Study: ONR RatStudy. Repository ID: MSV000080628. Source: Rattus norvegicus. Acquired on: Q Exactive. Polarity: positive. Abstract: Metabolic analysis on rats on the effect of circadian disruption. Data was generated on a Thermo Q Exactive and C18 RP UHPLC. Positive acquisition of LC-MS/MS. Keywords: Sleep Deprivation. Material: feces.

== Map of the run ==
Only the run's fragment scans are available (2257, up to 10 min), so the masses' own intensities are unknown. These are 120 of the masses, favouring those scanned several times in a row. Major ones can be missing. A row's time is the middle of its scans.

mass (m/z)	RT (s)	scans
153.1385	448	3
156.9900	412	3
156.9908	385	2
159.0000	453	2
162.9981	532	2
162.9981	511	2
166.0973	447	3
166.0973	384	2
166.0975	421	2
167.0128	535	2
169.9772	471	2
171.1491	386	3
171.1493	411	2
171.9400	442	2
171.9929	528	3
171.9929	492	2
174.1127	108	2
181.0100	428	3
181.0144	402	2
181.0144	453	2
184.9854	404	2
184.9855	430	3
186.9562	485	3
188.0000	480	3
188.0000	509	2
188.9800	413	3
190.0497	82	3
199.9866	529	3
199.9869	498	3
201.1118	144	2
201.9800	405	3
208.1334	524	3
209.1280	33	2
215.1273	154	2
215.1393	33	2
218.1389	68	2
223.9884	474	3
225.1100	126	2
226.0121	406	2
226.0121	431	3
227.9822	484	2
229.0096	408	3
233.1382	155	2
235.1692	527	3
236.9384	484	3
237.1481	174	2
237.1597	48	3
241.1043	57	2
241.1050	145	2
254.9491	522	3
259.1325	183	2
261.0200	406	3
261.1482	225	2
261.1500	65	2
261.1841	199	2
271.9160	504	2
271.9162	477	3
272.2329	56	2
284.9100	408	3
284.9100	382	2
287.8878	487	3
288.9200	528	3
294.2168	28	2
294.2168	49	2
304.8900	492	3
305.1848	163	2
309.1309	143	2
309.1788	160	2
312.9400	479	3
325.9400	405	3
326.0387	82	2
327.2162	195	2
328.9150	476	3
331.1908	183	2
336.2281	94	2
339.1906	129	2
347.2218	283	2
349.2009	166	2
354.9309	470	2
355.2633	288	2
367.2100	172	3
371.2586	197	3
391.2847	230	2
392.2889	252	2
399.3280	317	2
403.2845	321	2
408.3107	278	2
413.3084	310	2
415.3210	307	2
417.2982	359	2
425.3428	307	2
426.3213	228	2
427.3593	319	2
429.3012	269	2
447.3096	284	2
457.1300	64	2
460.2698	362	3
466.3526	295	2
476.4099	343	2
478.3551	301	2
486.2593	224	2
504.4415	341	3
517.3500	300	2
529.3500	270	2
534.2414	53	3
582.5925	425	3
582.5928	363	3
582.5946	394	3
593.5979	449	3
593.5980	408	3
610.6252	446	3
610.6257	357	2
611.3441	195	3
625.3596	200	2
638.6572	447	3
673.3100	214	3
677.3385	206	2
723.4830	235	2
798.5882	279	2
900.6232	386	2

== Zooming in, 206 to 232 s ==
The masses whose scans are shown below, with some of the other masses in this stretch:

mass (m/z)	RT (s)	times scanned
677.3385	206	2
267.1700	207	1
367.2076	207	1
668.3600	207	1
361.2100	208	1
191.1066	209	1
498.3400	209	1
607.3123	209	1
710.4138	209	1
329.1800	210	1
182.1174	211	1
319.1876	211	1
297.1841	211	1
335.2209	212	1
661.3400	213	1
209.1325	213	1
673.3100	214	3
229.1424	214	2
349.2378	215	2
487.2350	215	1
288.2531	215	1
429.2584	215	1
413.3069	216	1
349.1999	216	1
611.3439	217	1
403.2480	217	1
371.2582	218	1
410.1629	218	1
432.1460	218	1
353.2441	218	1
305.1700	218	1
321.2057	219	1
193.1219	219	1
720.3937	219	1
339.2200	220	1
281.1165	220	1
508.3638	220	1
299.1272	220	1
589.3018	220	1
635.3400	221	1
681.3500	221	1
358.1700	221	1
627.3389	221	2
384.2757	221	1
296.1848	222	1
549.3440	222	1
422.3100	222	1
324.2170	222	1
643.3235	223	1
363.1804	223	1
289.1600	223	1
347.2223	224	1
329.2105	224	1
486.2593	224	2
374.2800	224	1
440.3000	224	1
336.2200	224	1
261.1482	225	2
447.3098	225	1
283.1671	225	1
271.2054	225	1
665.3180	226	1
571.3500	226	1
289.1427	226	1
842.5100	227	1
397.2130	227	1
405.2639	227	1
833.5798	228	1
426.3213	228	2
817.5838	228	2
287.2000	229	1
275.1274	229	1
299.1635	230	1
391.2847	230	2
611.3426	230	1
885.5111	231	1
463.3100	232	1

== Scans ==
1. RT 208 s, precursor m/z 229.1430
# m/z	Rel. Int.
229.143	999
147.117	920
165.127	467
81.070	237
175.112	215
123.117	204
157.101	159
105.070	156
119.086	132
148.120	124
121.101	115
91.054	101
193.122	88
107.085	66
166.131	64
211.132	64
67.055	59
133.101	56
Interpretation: Tentative: FA 12:2;O2 (C12H20O4, [M+H]+). Only the carbons, unsaturation and extra oxygens of the chain are known.
Fragment ions:
  67.055 C5H7+ loss of C7H14O4
  81.070 C6H9+ loss of C6H12O4
  91.054 C7H7+
  105.070 C8H9+
  107.085 C8H11+ loss of C4H10O4
  119.086 C9H11+
  123.117 C9H15+ loss of C3H6O4
  133.101 C10H13+
  147.117 C11H15+
  157.101 C12H13+
  165.127 C11H17O+ loss of CH2O2 + H2O
  175.112 C12H15O+ loss of 3 H2O
  193.122 C12H17O2+ loss of 2 H2O
  229.143 C12H21O4+ precursor

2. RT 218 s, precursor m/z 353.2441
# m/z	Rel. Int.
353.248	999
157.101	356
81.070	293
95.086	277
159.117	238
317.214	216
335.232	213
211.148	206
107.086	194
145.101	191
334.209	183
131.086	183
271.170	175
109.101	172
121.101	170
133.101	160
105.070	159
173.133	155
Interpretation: Ion formula C24H33O2+; adduct and structure open. (p = 0.91).
Fragment ions:
  81.070 C6H9+
  95.086 C7H11+
  105.070 C8H9+
  107.086 C8H11+
  109.101 C8H13+
  131.086 C10H11+
  133.101 C10H13+
  145.101 C11H13+
  157.101 C12H13+ loss of C12H20O2
  159.117 C12H15+ loss of C12H18O2
  173.133 C13H17+ loss of C11H16O2
  211.148 C16H19+ loss of C8H14O2
  271.170 C18H23O2+ loss of C6H10
  353.248 C24H33O2+ precursor

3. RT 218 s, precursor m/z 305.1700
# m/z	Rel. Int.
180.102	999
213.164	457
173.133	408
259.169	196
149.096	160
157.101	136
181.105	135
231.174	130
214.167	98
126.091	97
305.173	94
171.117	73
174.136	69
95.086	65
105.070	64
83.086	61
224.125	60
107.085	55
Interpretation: Fragments with one fitting formula: 173.133 C13H17+, 171.117 C13H15+, 157.101 C12H13+, 107.085 C8H11+, 105.070 C8H9+, 95.086 C7H11+, 83.086 C6H11+.

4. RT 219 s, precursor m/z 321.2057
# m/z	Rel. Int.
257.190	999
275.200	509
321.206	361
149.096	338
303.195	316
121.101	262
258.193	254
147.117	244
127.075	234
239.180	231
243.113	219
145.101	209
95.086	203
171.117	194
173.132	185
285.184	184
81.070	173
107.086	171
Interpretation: Ion formula C19H29O4+; adduct and structure open. (p = 0.99).
Fragment ions:
  81.070 C6H9+
  95.086 C7H11+
  107.086 C8H11+
  127.075 C7H11O2+ loss of C12H18O2
  145.101 C11H13+ loss of C8H16O4
  147.117 C11H15+ loss of C8H14O4
  149.096 C10H13O+ loss of C9H16O3
  171.117 C13H15+ loss of C6H14O4
  173.132 C13H17+ loss of C6H12O4
  239.180 C18H23+
  257.190 C18H25O+ loss of CH2O2 + H2O
  275.200 C18H27O2+ loss of CH2O2
  285.184 C19H25O2+ loss of 2 H2O
  303.195 C19H27O3+ loss of H2O
  321.206 C19H29O4+ precursor

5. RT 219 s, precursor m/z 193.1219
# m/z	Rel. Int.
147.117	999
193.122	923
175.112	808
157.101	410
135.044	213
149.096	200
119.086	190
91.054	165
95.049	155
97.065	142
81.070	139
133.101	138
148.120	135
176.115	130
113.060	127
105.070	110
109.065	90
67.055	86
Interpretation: Comes out with scan 1, and the two masses fit one molecule, C12H20O4, as [M+H]+ there and [M+H-2H2O]+ here. That would make the ion C12H17O2+.
Fragment ions:
  67.055 C5H7+ loss of C7H10O2
  81.070 C6H9+ loss of C6H8O2
  91.054 C7H7+ loss of C5H10O2
  95.049 C6H7O+ loss of C6H10O
  97.065 C6H9O+ loss of C6H8O
  105.070 C8H9+ loss of C4H8O2
  109.065 C7H9O+ loss of C5H8O
  113.060 C6H9O2+ loss of C6H8
  119.086 C9H11+ loss of C3H6O2
  133.101 C10H13+ loss of C2H4O2
  135.044 C8H7O2+ loss of C4H10
  147.117 C11H15+ loss of CH2O2
  149.096 C10H13O+ loss of C2H4O
  157.101 C12H13+ loss of 2 H2O
  175.112 C12H15O+ loss of H2O
  193.122 C12H17O2+ precursor

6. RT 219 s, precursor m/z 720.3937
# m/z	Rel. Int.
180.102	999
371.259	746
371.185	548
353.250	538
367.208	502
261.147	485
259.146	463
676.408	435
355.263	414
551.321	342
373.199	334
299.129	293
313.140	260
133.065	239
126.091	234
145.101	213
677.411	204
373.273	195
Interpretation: Fragments with one fitting formula: 145.101 C11H13+. Tentative formulas, best first: C31H63NO15P+ 0.15.

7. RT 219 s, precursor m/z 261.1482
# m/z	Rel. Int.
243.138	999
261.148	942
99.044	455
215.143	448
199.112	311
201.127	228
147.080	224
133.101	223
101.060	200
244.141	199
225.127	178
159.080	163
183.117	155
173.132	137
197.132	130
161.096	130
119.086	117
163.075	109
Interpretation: Ion formula C16H21O3+; adduct and structure open. (p = 1.00).
Fragment ions:
  99.044 C5H7O2+ loss of C11H14O
  101.060 C5H9O2+ loss of C11H12O
  119.086 C9H11+ loss of C7H10O3
  133.101 C10H13+ loss of C6H8O3
  147.080 C10H11O+ loss of C6H10O2
  159.080 C11H11O+ loss of C5H10O2
  161.096 C11H13O+ loss of C5H8O2
  163.075 C10H11O2+ loss of C6H10O
  173.132 C13H17+ loss of C3H4O3
  183.117 C14H15+ loss of C2H6O3
  197.132 C15H17+ loss of CH2O2 + H2O
  199.112 C14H15O+ loss of C2H6O2
  201.127 C14H17O+ loss of C2H4O2
  215.143 C15H19O+ loss of CH2O2
  225.127 C16H17O+ loss of 2 H2O
  243.138 C16H19O2+ loss of H2O
  261.148 C16H21O3+ precursor

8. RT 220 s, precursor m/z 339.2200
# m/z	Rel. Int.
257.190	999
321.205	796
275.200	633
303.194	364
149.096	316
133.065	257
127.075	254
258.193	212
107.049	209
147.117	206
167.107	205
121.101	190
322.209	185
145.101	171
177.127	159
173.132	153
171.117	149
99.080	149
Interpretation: Fragments with one fitting formula: 173.132 C13H17+, 147.117 C11H15+, 145.101 C11H13+.

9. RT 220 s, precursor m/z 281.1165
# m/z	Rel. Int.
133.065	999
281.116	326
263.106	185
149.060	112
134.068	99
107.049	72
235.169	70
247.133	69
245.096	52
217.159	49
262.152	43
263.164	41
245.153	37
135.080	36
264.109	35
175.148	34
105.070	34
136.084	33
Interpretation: Ion formula C18H17O3+; adduct and structure open. (p = 0.98).
Fragment ions:
  107.049 C7H7O+ loss of C11H10O2
  133.065 C9H9O+ loss of C9H8O2
  149.060 C9H9O2+ loss of C9H8O
  245.096 C18H13O+ loss of 2 H2O
  263.106 C18H15O2+ loss of H2O
  281.116 C18H17O3+ precursor

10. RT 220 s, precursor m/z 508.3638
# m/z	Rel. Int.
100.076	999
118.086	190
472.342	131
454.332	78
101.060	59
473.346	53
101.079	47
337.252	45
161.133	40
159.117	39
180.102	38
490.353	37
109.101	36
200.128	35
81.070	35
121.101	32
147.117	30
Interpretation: [M+H]+ of C29H49NO6; a weak lead is Val-CA, CC(C)C(NC(=O)CCC(C)C1CCC2C3C(O)CC4CC(O)CCC4(C)C3CC(O)C12C)C(=O)O or something close to it. (p = 0.51).
Fragment ions:
  100.076 C5H10NO+
  101.060 C5H9O2+
  118.086 C5H12NO2+
  454.332 C29H44NO3+ loss of 3 H2O
  472.342 C29H46NO4+ loss of 2 H2O

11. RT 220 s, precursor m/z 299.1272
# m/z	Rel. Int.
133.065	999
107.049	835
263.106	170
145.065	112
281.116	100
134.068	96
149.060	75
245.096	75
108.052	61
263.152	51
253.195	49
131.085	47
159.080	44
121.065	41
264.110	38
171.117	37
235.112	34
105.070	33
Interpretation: C18H18O4, seen as [M+H]+. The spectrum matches Enterolactone, c1ccc(CC2COC(=O)C2Cc2cccc(O)c2)cc1O (MSI level 2).
Fragment ions:
  105.070 C8H9+ loss of C10H10O4
  107.049 C7H7O+ loss of C11H12O3
  121.065 C8H9O+ loss of C10H10O3
  133.065 C9H9O+ loss of C9H10O3
  145.065 C10H9O+ loss of C8H10O3
  149.060 C9H9O2+ loss of C9H10O2
  159.080 C11H11O+ loss of C7H8O3
  235.112 C17H15O+ loss of CH2O2 + H2O
  245.096 C18H13O+ loss of 3 H2O
  263.106 C18H15O2+ loss of 2 H2O
  281.116 C18H17O3+ loss of H2O

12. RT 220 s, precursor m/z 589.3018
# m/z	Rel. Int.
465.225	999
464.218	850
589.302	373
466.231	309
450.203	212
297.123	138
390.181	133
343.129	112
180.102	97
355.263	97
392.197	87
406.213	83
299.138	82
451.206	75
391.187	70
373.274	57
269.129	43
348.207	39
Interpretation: C33H41N4O6+; most likely C33H40N4O6 as [M+H]+. No structure assigned. (p = 0.94).
Possible structures for C33H40N4O6 [M+H]+ (probability):
  CCC1=C(C)C(=CC2=NC(=Cc3[nH]c(CC4NC(=O)C(C)=C4CC)c(C)c3CCC(=O)O)C(CCC(=O)O)=C2C)NC1=O (in silico) 0.14
  none of these 0.86
Fragment ions:
  180.102 C10H14NO2+
  269.129 C16H17N2O2+
  297.123 C17H17N2O3+
  299.138 C17H19N2O3+
  343.129 C18H19N2O5+
  355.263 C24H35O2+
  390.181 C23H24N3O3+ loss of C10H17NO3
  391.187 C20H27N2O6+ loss of C13H14N2
  392.197 C23H26N3O3+ loss of C10H15NO3
  406.213 C24H28N3O3+ loss of C9H13NO3
  450.203 C25H28N3O5+ loss of C8H13NO
  464.218 C26H30N3O5+ loss of C7H11NO
  465.225 C28H33O6+ loss of C5H8N4
  589.302 C33H41N4O6+ precursor

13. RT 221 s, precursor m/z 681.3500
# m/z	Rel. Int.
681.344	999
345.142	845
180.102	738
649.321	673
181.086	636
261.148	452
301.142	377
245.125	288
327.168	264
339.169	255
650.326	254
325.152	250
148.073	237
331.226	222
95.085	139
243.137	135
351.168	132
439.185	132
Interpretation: Losses from the precursor: CH4O to 649.321. Fragments with one fitting formula: 95.085 C7H11+.

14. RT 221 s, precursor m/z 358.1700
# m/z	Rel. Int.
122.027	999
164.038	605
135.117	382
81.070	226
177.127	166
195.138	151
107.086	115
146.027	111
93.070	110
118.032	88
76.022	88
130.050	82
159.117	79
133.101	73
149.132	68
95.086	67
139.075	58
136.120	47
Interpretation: C17H28NO5S+; most likely C17H27NO5S as [M+H]+. No structure assigned. (p = 0.82).
Fragment ions:
  76.022 C2H6NS+
  81.070 C6H9+
  93.070 C7H9+
  95.086 C7H11+
  107.086 C8H11+
  118.032 C4H8NOS+
  122.027 C3H8NO2S+
  130.050 C5H8NO3+
  133.101 C10H13+
  135.117 C10H15+
  139.075 C8H11O2+
  146.027 C5H8NO2S+
  149.132 C11H17+
  159.117 C12H15+ loss of C5H13NO5S
  164.038 C5H10NO3S+ loss of C12H18O2
  177.127 C12H17O+ loss of C5H11NO4S
  195.138 C12H19O2+ loss of C5H9NO3S

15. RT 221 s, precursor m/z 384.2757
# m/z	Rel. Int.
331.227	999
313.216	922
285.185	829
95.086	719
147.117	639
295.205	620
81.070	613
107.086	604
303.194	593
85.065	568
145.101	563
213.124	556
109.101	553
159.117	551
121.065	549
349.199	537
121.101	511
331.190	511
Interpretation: Ion formula C21H38NO5+; adduct and structure open. (p = 1.00).
Fragment ions:
  81.070 C6H9+
  85.065 C5H9O+
  95.086 C7H11+
  107.086 C8H11+
  109.101 C8H13+
  121.065 C8H9O+
  145.101 C11H13+
  147.117 C11H15+
  159.117 C12H15+
  285.185 C19H25O2+
  295.205 C21H27O+
  303.194 C19H27O3+
  313.216 C21H29O2+
  331.227 C21H31O3+ loss of 2 H2O + NH3

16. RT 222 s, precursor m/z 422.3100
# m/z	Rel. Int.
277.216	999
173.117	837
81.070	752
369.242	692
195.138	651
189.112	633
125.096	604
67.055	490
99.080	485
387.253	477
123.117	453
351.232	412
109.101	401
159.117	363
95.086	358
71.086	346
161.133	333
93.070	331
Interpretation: Probably MG 18:1;O3, C21H40O7, as [M+NH4]+. (p = 0.83).
Fragment ions:
  67.055 C5H7+
  71.086 C5H11+
  81.070 C6H9+
  93.070 C7H9+
  95.086 C7H11+
  99.080 C6H11O+
  109.101 C8H13+
  123.117 C9H15+
  125.096 C8H13O+
  159.117 C12H15+
  161.133 C12H17+
  173.117 C9H17O3+
  189.112 C9H17O4+
  195.138 C12H19O2+
  277.216 C18H29O2+

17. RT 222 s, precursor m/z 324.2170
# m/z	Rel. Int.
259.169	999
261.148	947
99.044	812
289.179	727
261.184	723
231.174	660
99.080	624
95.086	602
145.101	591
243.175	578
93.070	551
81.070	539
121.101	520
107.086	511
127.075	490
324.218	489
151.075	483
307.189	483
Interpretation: Ion formula C18H30NO4+; adduct and structure open. (p = 0.99).
Fragment ions:
  81.070 C6H9+
  93.070 C7H9+
  95.086 C7H11+
  99.044 C5H7O2+
  99.080 C6H11O+
  107.086 C8H11+
  127.075 C7H11O2+ loss of C11H19NO2
  145.101 C11H13+ loss of C7H17NO4
  151.075 C9H11O2+ loss of C9H19NO2
  231.174 C16H23O+ loss of C2H7NO3
  243.175 C17H23O+
  259.169 C17H23O2+
  261.148 C16H21O3+
  261.184 C17H25O2+ loss of CH5NO2
  289.179 C18H25O3+ loss of H2O + NH3
  307.189 C18H27O4+ loss of NH3
  324.218 C18H30NO4+ precursor

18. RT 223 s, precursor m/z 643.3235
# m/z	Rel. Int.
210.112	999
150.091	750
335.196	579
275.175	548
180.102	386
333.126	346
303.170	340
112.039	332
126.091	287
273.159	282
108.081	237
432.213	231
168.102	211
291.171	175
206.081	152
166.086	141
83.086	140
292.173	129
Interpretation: Fragments with one fitting formula: 112.039 C5H6NO2+, 108.081 C7H10N+, 83.086 C6H11+.

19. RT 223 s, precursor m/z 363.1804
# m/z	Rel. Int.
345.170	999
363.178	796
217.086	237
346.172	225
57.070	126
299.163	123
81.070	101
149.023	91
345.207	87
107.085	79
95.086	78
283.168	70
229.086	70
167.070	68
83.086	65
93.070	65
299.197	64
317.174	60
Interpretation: C20H27O6+; most likely C20H26O6 as [M+H]+. No structure assigned. (p = 0.92).
Fragment ions:
  57.070 C4H9+
  81.070 C6H9+
  83.086 C6H11+
  93.070 C7H9+
  95.086 C7H11+
  107.085 C8H11+
  149.023 C8H5O3+
  167.070 C9H11O3+ loss of C11H16O3
  217.086 C13H13O3+ loss of C7H14O3
  229.086 C14H13O3+ loss of C6H14O3
  283.168 C19H23O2+ loss of CH4O4
  299.163 C19H23O3+ loss of CH2O2 + H2O
  317.174 C19H25O4+ loss of CH2O2
  345.170 C20H25O5+ loss of H2O
  363.178 C20H27O6+ precursor

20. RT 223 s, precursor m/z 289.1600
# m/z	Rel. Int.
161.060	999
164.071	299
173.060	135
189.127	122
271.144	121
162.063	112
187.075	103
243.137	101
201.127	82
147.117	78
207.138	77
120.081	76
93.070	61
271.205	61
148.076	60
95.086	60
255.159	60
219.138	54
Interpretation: Fragments with one fitting formula: 95.086 C7H11+, 93.070 C7H9+.

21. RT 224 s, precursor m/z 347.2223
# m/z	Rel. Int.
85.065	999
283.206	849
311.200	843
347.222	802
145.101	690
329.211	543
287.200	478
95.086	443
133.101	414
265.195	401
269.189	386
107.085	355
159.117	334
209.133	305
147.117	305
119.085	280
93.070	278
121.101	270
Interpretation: C21H31O4+; most likely C21H30O4 as [M+H]+. No structure assigned. (p = 0.82).
Fragment ions:
  85.065 C5H9O+
  93.070 C7H9+
  95.086 C7H11+
  107.085 C8H11+
  119.085 C9H11+
  133.101 C10H13+
  145.101 C11H13+
  147.117 C11H15+
  159.117 C12H15+ loss of C9H16O4
  265.195 C20H25+
  269.189 C19H25O+ loss of C2H6O3
  283.206 C20H27O+ loss of CH2O2 + H2O
  287.200 C19H27O2+ loss of C2H4O2
  311.200 C21H27O2+ loss of 2 H2O
  329.211 C21H29O3+ loss of H2O
  347.222 C21H31O4+ precursor

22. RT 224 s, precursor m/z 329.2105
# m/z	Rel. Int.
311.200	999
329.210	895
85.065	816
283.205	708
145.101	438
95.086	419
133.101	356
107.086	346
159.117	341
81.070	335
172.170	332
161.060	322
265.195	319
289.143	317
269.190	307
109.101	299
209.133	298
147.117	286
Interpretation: Elutes with scan 21, and together they fit one molecule, C21H30O4, as [M+H]+ there and [M+H-H2O]+ here. The ion is then C21H29O3+.
Fragment ions:
  81.070 C6H9+
  85.065 C5H9O+
  95.086 C7H11+
  107.086 C8H11+
  109.101 C8H13+
  133.101 C10H13+ loss of C11H16O3
  145.101 C11H13+ loss of C10H16O3
  147.117 C11H15+ loss of C10H14O3
  159.117 C12H15+ loss of C9H14O3
  161.060 C10H9O2+ loss of C11H20O
  209.133 C16H17+ loss of C5H12O3
  265.195 C20H25+ loss of CH2O2 + H2O
  269.190 C19H25O+ loss of C2H4O2
  283.205 C20H27O+ loss of CH2O2
  311.200 C21H27O2+ loss of H2O
  329.210 C21H29O3+ precursor

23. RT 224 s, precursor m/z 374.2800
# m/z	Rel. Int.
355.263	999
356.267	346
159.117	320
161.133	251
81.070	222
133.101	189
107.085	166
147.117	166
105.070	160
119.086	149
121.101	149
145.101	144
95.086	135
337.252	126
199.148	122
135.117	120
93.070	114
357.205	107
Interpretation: Fragments with one fitting formula: 161.133 C12H17+, 159.117 C12H15+, 147.117 C11H15+, 145.101 C11H13+, 135.117 C10H15+, 133.101 C10H13+, 119.086 C9H11+, 107.085 C8H11+, 105.070 C8H9+, 95.086 C7H11+, 93.070 C7H9+, 81.070 C6H9+.

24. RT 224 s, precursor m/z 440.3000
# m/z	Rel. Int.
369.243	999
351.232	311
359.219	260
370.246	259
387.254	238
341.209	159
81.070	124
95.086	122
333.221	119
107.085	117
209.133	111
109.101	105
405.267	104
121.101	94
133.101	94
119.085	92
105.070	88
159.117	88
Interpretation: C24H42NO6+; most likely C24H38O6 as [M+NH4]+. No structure assigned. (p = 0.94).
Fragment ions:
  81.070 C6H9+
  95.086 C7H11+
  105.070 C8H9+
  107.085 C8H11+
  109.101 C8H13+
  119.085 C9H11+
  133.101 C10H13+
  159.117 C12H15+
  209.133 C16H17+
  341.209 C22H29O3+
  351.232 C24H31O2+
  359.219 C22H31O4+
  369.243 C24H33O3+
  387.254 C24H35O4+ loss of 2 H2O + NH3

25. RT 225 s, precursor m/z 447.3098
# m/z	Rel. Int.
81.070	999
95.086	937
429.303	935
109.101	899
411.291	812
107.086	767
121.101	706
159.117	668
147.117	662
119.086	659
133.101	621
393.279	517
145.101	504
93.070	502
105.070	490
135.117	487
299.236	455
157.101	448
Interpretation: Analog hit: cholic acid | CC(CCC(=O)O)C1CCC2C3C(O)CC4CC(O)CCC4(C)C3CC(O)C12C | [M+H-H2O]+ | delta +56.0262 | +C3H4O. Ion formula C27H43O5+. The scaffold is a hypothesis.
Fragment ions:
  81.070 C6H9+
  93.070 C7H9+
  95.086 C7H11+
  105.070 C8H9+
  107.086 C8H11+
  109.101 C8H13+
  119.086 C9H11+
  133.101 C10H13+
  135.117 C10H15+
  145.101 C11H13+
  147.117 C11H15+
  157.101 C12H13+
  159.117 C12H15+
  393.279 C27H37O2+ loss of 3 H2O
  411.291 C27H39O3+ loss of 2 H2O
  429.303 C27H41O4+ loss of H2O

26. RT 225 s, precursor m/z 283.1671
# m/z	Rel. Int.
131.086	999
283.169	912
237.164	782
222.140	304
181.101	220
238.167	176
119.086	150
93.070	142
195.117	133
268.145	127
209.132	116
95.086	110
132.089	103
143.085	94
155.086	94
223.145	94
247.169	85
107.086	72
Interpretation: C19H23O2+; most likely C19H22O2 as [M+H]+. No structure assigned. (p = 0.71).
Fragment ions:
  93.070 C7H9+ loss of C12H14O2
  95.086 C7H11+ loss of C12H12O2
  107.086 C8H11+ loss of C11H12O2
  119.086 C9H11+ loss of C10H12O2
  131.086 C10H11+ loss of C9H12O2
  143.085 C11H11+ loss of C8H12O2
  155.086 C12H11+ loss of C7H12O2
  181.101 C14H13+ loss of C5H10O2
  195.117 C15H15+ loss of C4H8O2
  209.132 C16H17+ loss of C3H6O2
  222.140 C17H18+•
  237.164 C18H21+ loss of CH2O2
  268.145 C18H20O2+•
  283.169 C19H23O2+ precursor

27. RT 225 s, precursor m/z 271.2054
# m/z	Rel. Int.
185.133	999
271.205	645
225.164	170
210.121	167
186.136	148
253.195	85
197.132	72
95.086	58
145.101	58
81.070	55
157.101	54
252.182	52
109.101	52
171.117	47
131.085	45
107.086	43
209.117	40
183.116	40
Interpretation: Ion formula C19H27O+; adduct and structure open. (p = 0.98).
Fragment ions:
  81.070 C6H9+ loss of C13H18O
  95.086 C7H11+ loss of C12H16O
  107.086 C8H11+ loss of C11H16O
  109.101 C8H13+ loss of C11H14O
  131.085 C10H11+ loss of C9H16O
  145.101 C11H13+ loss of C8H14O
  157.101 C12H13+ loss of C7H14O
  171.117 C13H15+ loss of C6H12O
  183.116 C14H15+ loss of C5H12O
  185.133 C14H17+ loss of C5H10O
  197.132 C15H17+ loss of C4H10O
  225.164 C17H21+ loss of C2H6O
  253.195 C19H25+ loss of H2O
  271.205 C19H27O+ precursor

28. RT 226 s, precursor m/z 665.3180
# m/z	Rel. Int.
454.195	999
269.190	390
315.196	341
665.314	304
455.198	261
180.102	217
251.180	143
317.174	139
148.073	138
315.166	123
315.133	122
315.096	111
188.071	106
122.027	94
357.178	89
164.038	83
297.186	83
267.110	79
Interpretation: Unknown.

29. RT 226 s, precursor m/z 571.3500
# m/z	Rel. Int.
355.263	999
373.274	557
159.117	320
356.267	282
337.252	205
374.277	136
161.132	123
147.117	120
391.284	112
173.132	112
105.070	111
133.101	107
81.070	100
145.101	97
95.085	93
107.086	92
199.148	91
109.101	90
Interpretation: C30H51O10+; most likely C30H50O10 as [M+H]+. No structure assigned. (p = 0.97).
Possible structures for C30H50O10 [M+H]+ (probability):
  CC(CCC(=O)O)C1CCC2C3C(O)C(O)C4CC(OC5OC(CO)C(O)C(O)C5O)CCC4(C)C3CCC12C 0.10
  CC(CCC(=O)O)C1CCC2C3C(O)C(OC4OC(CO)C(O)C(O)C4O)C4CC(O)CCC4(C)C3CCC12C (in silico) 0.06
  none of these 0.84
Fragment ions:
  81.070 C6H9+
  95.085 C7H11+
  105.070 C8H9+
  107.086 C8H11+
  109.101 C8H13+
  133.101 C10H13+
  145.101 C11H13+
  147.117 C11H15+
  159.117 C12H15+
  161.132 C12H17+
  173.132 C13H17+
  199.148 C15H19+
  373.274 C24H37O3+ loss of C6H14O7
  391.284 C24H39O4+ loss of C6H12O6

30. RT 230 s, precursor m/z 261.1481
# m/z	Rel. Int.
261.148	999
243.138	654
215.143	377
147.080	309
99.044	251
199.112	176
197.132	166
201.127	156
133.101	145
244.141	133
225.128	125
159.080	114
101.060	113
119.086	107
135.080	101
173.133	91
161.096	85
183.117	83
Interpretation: Ion formula C16H21O3+; adduct and structure open. (p = 0.99).
Fragment ions:
  99.044 C5H7O2+ loss of C11H14O
  101.060 C5H9O2+ loss of C11H12O
  119.086 C9H11+ loss of C7H10O3
  133.101 C10H13+ loss of C6H8O3
  135.080 C9H11O+ loss of C7H10O2
  147.080 C10H11O+ loss of C6H10O2
  159.080 C11H11O+ loss of C5H10O2
  161.096 C11H13O+ loss of C5H8O2
  173.133 C13H17+ loss of C3H4O3
  183.117 C14H15+ loss of C2H6O3
  197.132 C15H17+ loss of CH2O2 + H2O
  199.112 C14H15O+ loss of C2H6O2
  201.127 C14H17O+ loss of C2H4O2
  215.143 C15H19O+ loss of CH2O2
  225.128 C16H17O+ loss of 2 H2O
  243.138 C16H19O2+ loss of H2O
  261.148 C16H21O3+ precursor

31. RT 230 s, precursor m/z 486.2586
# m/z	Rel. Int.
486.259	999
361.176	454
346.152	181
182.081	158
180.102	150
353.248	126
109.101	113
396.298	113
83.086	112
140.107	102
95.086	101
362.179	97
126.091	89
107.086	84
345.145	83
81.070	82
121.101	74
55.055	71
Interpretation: Ion formula probably C26H36N3O6+. (p = 0.54).
Fragment ions:
  55.055 C4H7+
  81.070 C6H9+
  83.086 C6H11+
  95.086 C7H11+
  107.086 C8H11+
  109.101 C8H13+
  126.091 C7H12NO+
  140.107 C8H14NO+
  180.102 C10H14NO2+
  182.081 C9H12NO3+
  345.145 C18H21N2O5+ loss of C8H15NO
  346.152 C18H22N2O5+•
  353.248 C24H33O2+ loss of C2H3N3O4
  361.176 C19H25N2O5+ loss of C7H11NO
  486.259 C26H36N3O6+ precursor

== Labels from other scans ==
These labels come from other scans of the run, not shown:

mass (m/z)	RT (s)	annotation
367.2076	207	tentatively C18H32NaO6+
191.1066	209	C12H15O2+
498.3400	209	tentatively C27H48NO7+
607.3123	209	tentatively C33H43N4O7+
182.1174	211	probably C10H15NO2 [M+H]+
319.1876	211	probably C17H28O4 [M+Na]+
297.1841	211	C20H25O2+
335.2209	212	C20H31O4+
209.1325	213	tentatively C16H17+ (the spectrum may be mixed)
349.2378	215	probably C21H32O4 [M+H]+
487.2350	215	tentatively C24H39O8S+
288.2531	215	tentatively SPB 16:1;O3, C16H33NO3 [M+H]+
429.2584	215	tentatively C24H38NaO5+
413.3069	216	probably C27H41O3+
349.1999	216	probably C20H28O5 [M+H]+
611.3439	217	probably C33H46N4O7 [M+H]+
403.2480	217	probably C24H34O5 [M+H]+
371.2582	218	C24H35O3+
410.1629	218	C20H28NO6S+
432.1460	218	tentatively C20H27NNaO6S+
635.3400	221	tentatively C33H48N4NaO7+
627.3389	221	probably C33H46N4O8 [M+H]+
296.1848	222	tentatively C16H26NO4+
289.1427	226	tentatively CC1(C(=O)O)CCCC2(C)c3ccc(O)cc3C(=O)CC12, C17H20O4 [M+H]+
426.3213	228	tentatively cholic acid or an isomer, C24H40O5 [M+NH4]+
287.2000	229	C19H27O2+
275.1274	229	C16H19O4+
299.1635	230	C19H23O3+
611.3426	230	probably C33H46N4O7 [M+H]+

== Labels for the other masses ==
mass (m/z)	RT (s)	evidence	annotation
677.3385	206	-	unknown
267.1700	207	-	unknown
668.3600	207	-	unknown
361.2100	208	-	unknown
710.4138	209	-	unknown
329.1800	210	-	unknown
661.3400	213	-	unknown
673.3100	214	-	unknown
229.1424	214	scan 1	tentatively FA 12:2;O2 or an isomer, C12H20O4 [M+H]+
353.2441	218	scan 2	C24H33O2+
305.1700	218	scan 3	unknown
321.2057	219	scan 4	C19H29O4+
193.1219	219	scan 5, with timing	probably [M+H-2H2O]+ of the molecule that gives 229.1424 (tentatively FA 12:2;O2 or an isomer)
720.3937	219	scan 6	unknown
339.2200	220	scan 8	unknown
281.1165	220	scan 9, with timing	probably [M+H-H2O]+ of the molecule that gives 299.1272 (putatively Enterolactone)
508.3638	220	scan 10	tentatively Val-CA or an isomer, C29H49NO6 [M+H]+
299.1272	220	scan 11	putatively Enterolactone, C18H18O4 [M+H]+
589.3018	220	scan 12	probably C33H40N4O6 [M+H]+
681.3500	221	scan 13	unknown
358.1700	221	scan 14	probably C17H27NO5S [M+H]+
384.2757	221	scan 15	C21H38NO5+
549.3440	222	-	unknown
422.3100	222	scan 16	likely MG 18:1;O3, C21H40O7 [M+NH4]+
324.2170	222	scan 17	C18H30NO4+
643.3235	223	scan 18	unknown
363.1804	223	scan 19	probably C20H26O6 [M+H]+
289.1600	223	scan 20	unknown
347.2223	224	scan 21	probably C21H30O4 [M+H]+
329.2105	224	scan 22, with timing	probably [M+H-H2O]+ of the molecule that gives 347.2223 (C21H30O4)
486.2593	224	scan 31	tentatively C26H36N3O6+
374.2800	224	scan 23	unknown
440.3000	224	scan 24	probably C24H38O6 [M+NH4]+
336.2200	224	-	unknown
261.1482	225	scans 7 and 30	C16H21O3+
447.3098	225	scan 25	C27H43O5+
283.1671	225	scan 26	probably C19H22O2 [M+H]+
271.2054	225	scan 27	C19H27O+
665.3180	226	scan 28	unknown
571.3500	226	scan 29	probably C30H50O10 [M+H]+
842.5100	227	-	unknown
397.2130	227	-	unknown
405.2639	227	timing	probably [M+H-H2O]+ of the molecule that gives 440.3000 (C24H38O6)
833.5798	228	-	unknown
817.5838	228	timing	probably [2M+H]+ of the molecule that gives 426.3213 (tentatively cholic acid or an isomer)
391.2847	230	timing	probably [M+H-H2O]+ of the molecule that gives 426.3213 (tentatively cholic acid or an isomer)
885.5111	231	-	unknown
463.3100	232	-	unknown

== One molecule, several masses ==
- At 214 s, 2 masses probably come from one molecule, tentatively FA 12:2;O2 or an isomer (C12H20O4): 229.1424 [M+H]+ and 193.1219 [M+H-2H2O]+.
- At 220 s, 2 masses probably come from one molecule, putatively Enterolactone (C18H18O4): 299.1272 [M+H]+ and 281.1165 [M+H-H2O]+.
- At 224 s, 2 masses probably come from one molecule, C21H30O4: 347.2223 [M+H]+ and 329.2105 [M+H-H2O]+.
- At 224 s, 2 masses probably come from one molecule, C24H38O6: 440.3000 [M+NH4]+ and 405.2639 [M+H-H2O]+.
- At 228 s, 3 masses probably come from one molecule, tentatively cholic acid or an isomer (C24H40O5): 426.3213 [M+NH4]+, 391.2847 [M+H-H2O]+ and 817.5838 [2M+H]+.